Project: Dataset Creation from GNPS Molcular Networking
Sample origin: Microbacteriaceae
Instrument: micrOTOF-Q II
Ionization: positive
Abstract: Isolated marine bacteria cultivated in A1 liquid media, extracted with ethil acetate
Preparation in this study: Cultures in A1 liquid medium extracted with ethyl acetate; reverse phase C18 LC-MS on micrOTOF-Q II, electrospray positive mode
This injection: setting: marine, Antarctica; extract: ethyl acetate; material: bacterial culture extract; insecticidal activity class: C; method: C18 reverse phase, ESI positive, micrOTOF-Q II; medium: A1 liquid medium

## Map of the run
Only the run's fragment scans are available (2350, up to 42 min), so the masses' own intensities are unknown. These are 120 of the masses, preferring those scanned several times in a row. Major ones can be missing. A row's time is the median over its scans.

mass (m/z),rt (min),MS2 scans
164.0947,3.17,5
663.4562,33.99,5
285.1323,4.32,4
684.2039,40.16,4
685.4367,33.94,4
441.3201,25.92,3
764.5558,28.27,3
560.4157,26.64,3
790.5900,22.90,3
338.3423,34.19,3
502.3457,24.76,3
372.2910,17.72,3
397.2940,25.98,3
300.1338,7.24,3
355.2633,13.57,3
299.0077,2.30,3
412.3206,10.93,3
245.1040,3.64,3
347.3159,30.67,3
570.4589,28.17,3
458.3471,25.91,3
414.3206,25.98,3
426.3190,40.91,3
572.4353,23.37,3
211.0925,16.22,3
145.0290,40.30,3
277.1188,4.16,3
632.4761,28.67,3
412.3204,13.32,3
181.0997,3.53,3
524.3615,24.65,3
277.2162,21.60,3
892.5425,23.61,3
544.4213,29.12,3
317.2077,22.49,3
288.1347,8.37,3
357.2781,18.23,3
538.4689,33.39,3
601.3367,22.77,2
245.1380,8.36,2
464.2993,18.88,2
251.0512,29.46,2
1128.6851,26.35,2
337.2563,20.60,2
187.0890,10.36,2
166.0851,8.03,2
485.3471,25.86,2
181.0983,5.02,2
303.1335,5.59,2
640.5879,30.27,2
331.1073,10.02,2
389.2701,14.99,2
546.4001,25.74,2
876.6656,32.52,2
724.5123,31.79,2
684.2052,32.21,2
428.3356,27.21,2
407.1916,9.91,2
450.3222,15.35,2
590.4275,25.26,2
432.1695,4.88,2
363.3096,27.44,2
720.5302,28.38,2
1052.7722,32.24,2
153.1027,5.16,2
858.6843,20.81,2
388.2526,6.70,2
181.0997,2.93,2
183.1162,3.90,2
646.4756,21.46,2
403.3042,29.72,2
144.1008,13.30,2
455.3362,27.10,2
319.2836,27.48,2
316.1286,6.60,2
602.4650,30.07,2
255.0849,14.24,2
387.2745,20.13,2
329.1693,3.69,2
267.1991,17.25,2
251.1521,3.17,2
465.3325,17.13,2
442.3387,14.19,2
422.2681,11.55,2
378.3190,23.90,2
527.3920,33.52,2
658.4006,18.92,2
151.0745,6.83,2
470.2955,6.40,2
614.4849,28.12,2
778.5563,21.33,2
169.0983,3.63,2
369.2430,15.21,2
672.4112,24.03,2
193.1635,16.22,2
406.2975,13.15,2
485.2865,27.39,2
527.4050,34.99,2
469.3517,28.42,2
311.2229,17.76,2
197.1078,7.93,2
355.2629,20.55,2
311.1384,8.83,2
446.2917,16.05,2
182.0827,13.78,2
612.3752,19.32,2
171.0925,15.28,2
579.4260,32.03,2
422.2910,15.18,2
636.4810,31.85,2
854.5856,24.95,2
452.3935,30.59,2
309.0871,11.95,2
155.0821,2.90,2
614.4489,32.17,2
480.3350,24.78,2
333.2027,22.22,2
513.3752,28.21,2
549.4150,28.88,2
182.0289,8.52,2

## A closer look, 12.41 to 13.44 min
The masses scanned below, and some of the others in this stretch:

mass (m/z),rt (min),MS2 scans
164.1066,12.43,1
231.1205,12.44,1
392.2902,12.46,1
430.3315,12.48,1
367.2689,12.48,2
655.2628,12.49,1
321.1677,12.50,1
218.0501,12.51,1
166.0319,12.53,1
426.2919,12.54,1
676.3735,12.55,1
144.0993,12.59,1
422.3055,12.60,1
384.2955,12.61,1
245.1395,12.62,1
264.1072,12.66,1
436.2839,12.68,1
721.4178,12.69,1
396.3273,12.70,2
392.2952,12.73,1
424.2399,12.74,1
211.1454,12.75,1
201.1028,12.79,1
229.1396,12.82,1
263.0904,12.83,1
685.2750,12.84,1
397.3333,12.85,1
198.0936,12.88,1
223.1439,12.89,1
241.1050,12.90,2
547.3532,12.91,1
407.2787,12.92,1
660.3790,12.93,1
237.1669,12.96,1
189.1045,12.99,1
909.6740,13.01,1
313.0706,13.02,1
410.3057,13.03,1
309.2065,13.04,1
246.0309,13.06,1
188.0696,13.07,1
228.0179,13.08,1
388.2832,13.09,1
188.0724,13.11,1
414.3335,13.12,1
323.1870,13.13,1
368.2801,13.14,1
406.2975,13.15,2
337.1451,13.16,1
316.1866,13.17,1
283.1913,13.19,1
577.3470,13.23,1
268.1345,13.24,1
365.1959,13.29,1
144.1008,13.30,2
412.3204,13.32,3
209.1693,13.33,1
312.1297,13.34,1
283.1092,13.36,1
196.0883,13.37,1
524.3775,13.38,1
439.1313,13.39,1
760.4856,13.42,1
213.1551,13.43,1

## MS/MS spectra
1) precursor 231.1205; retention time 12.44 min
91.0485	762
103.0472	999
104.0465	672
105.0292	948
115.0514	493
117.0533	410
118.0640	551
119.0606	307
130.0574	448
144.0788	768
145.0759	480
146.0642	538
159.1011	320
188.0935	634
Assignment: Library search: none. No formula scored well. Small ions: 159.1011 C8H15O3+, 118.0640 C8H8N+, 117.0533 C5H9O3+.

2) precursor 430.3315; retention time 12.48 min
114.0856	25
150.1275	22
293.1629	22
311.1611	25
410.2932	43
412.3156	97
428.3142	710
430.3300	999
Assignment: The ion is C27H44NO3+.

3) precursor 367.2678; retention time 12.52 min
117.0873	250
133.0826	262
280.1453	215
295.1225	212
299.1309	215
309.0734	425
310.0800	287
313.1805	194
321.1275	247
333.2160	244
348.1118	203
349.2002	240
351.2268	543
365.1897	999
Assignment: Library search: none. No formula scored well.

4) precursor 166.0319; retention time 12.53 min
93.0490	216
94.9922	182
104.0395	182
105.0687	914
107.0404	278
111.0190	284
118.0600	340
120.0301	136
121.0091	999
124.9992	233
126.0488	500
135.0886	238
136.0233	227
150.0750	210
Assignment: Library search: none. No formula scored well. Precursor loses CH3NO to 121.0091.

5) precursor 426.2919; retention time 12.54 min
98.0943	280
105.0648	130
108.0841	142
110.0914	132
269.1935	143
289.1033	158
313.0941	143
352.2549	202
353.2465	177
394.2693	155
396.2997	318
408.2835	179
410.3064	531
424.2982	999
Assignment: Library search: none. No formula scored well. Small ions: 105.0648 C3H9N2O2+.

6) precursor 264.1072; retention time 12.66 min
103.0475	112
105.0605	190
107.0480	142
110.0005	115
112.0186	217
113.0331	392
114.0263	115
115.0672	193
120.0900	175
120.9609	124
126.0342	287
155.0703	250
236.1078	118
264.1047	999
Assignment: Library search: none. No formula scored well. Small ions: 155.0703 C8H11O3+.

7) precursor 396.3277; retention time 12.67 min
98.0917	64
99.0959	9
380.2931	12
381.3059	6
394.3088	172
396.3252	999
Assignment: The ion is C27H42NO+.

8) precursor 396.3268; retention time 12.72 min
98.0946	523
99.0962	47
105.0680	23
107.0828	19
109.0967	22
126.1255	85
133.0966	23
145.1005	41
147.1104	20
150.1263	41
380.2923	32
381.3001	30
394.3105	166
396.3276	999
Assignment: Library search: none. No formula scored well. Small ions: 150.1263 C10H16N+, 145.1005 C11H13+.

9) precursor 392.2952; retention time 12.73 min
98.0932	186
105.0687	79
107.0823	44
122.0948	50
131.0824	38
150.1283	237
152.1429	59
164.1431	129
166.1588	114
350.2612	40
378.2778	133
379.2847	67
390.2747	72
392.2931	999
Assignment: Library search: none. No formula scored well. Small ions: 166.1588 C11H20N+, 164.1431 C11H18N+, 152.1429 C10H18N+, 105.0687 C8H9+.

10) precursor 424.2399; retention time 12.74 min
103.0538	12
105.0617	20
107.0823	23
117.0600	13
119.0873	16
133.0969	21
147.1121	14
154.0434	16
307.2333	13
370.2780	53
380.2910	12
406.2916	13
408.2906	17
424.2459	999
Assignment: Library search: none. No formula scored well. Small ions: 147.1121 C6H15N2O2+, 103.0538 C8H7+.

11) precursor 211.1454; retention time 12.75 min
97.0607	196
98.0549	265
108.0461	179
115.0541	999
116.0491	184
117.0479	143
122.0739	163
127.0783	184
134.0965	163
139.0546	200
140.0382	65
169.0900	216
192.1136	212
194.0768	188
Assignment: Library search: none. No formula scored well. Small ions: 134.0965 C9H12N+.

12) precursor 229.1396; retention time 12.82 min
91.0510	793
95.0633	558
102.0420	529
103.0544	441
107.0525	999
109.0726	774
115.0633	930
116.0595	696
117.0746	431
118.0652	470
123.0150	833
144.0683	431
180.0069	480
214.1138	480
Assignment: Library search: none. No formula scored well.

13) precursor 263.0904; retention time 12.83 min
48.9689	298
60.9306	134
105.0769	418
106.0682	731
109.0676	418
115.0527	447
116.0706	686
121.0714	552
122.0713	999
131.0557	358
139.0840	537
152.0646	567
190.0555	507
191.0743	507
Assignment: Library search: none. No formula scored well. Precursor loses C2H8NO4P to 122.0713. Small ions: 116.0706 C5H10NO2+.

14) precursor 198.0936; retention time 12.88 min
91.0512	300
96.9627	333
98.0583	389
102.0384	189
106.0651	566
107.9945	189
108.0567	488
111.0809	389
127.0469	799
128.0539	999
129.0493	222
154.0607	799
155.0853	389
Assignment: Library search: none. No formula scored well. Small ions: 106.0651 C7H8N+.

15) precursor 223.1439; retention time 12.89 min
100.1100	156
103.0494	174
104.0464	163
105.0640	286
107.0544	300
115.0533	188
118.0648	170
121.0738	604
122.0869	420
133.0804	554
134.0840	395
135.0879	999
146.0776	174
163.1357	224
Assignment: Tentative composition C12H19N2O2+. Much of the strong signal is not assigned to this ion.

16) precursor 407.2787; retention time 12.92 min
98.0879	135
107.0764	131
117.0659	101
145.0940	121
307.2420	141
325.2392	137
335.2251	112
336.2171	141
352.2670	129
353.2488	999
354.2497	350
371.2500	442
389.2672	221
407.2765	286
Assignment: The ion is C24H39O5+.

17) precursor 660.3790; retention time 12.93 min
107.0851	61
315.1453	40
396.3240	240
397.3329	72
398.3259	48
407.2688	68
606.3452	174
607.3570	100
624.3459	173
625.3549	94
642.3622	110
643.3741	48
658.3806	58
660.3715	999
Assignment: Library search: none. No formula scored well. Precursor loses H2O to 642.3622, 3 H2O to 606.3452. Small ions: 107.0851 C8H11+.

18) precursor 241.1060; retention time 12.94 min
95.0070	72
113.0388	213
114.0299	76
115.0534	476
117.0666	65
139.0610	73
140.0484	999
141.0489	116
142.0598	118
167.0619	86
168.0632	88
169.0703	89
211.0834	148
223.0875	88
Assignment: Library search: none. No formula scored well. Small ions: 113.0388 C9H5+.

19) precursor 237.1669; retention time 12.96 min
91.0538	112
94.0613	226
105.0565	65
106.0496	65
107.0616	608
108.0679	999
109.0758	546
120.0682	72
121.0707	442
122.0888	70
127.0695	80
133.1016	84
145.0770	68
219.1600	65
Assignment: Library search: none. No formula scored well. Small ions: 91.0538 C7H7+.

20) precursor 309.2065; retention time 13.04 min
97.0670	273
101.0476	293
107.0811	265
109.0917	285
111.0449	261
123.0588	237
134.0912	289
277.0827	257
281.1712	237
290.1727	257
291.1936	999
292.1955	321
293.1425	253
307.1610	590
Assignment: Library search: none. No formula scored well. Precursor loses H2O to 291.1936. Small ions: 107.0811 C3H11N2O2+.

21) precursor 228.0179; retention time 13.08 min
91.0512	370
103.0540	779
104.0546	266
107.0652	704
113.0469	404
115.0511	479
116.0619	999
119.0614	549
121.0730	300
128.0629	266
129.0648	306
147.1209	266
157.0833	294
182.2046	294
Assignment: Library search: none. No formula scored well.

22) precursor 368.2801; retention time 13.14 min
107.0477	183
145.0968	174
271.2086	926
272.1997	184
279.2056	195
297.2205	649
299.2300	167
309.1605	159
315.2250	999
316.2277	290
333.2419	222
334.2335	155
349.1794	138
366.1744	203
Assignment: The ion is C21H38NO4+.

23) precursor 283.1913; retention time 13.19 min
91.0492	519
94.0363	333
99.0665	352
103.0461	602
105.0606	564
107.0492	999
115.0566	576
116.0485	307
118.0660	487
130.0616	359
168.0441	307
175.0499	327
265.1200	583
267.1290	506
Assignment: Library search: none. No formula scored well. Small ions: 116.0485 C8H6N+, 107.0492 C7H7O+.

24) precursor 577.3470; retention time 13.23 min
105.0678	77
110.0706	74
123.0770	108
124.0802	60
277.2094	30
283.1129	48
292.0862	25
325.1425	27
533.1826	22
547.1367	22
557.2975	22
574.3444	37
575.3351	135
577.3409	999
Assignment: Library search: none. No formula scored well. Small ions: 110.0706 C5H8N3+.

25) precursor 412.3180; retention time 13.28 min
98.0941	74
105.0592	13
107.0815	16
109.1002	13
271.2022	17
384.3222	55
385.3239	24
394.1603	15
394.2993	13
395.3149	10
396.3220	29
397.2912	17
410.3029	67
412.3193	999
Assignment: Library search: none. No formula scored well. Small ions: 109.1002 C8H13+.

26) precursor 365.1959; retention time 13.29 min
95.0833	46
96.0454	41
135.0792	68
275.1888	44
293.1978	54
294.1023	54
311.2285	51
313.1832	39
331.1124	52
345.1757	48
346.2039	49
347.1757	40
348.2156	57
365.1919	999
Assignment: Tentative composition C20H29O6+.

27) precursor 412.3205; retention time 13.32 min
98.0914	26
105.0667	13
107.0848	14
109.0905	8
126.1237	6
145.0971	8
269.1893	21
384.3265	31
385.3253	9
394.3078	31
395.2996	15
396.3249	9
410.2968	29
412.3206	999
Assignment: The ion is C27H42NO2+.

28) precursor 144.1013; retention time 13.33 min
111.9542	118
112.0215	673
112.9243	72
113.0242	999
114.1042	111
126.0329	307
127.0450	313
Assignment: The ion is C7H14NO2+. Much of the strong signal is not assigned to this ion.

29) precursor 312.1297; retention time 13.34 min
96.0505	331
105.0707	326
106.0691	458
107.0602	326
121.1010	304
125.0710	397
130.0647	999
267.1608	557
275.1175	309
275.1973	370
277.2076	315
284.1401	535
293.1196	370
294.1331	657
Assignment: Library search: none. No formula scored well. Small ions: 130.0647 C9H8N+, 125.0710 C6H9N2O+, 121.1010 C9H13+, 107.0602 C6H7N2+.

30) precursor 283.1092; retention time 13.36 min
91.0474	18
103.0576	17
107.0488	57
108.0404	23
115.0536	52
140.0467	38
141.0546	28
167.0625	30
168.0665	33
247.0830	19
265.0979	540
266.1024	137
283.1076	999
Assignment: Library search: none. Ranked ion formulas (unconfirmed): C14H20O4P+, score 0.75; C13H16FN2O4+, score 0.23. If right, neutral C14H19O4P, [M+H]+. If C14H20O4P+: peaks explained: 265.0979 C14H18O3P+, 115.0536 C9H7+, 107.0488 C7H7O+. Precursor loses H2O to 265.0979.

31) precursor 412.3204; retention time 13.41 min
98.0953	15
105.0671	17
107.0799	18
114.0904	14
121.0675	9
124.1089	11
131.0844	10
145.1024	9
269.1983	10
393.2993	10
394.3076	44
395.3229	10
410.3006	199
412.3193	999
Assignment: Tentative composition C27H42NO2+.

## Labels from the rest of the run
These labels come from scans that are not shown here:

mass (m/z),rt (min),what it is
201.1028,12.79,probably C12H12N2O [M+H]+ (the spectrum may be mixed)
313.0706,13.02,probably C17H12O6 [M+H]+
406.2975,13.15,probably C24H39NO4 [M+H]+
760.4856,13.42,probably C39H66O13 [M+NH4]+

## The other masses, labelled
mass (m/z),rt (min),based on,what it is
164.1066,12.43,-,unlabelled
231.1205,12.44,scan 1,unlabelled
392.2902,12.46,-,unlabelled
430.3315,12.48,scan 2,probably C27H44NO3+
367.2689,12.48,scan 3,unlabelled
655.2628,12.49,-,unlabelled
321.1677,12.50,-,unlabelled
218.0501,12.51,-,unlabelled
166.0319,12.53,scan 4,unlabelled
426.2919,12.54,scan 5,unlabelled
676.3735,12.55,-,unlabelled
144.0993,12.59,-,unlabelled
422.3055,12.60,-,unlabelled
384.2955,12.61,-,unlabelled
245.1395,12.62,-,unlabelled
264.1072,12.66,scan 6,unlabelled
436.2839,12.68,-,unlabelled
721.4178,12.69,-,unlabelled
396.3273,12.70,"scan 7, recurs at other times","probably C27H42NO+ (perhaps background, or a peak's tail)"
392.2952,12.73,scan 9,unlabelled
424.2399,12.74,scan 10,unlabelled
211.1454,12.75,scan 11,unlabelled
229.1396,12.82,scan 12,unlabelled
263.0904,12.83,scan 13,unlabelled
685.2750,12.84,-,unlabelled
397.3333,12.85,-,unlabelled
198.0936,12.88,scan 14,unlabelled
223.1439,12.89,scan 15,tentatively C12H19N2O2+ (the spectrum may be mixed)
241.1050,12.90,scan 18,unlabelled
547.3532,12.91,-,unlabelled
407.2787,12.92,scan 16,probably C24H39O5+
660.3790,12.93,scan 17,unlabelled
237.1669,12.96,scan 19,unlabelled
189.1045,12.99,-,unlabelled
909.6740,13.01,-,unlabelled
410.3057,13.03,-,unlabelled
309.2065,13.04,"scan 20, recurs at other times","unlabelled (perhaps background, or a peak's tail)"
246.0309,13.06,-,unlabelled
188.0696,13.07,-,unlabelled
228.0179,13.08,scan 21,unlabelled
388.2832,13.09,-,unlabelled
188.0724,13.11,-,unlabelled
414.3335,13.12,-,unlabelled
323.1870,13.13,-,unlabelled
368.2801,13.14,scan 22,probably C21H38NO4+
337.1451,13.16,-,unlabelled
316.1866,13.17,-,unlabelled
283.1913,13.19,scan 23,unlabelled
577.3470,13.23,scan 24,unlabelled
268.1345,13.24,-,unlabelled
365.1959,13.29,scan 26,tentatively C20H29O6+
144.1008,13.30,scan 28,probably C7H14NO2+ (the spectrum may be mixed)
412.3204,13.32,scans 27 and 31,probably C27H42NO2+
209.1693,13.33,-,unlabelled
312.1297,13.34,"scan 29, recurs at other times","unlabelled (perhaps background, or a peak's tail)"
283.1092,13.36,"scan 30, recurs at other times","unlabelled (perhaps background, or a peak's tail)"
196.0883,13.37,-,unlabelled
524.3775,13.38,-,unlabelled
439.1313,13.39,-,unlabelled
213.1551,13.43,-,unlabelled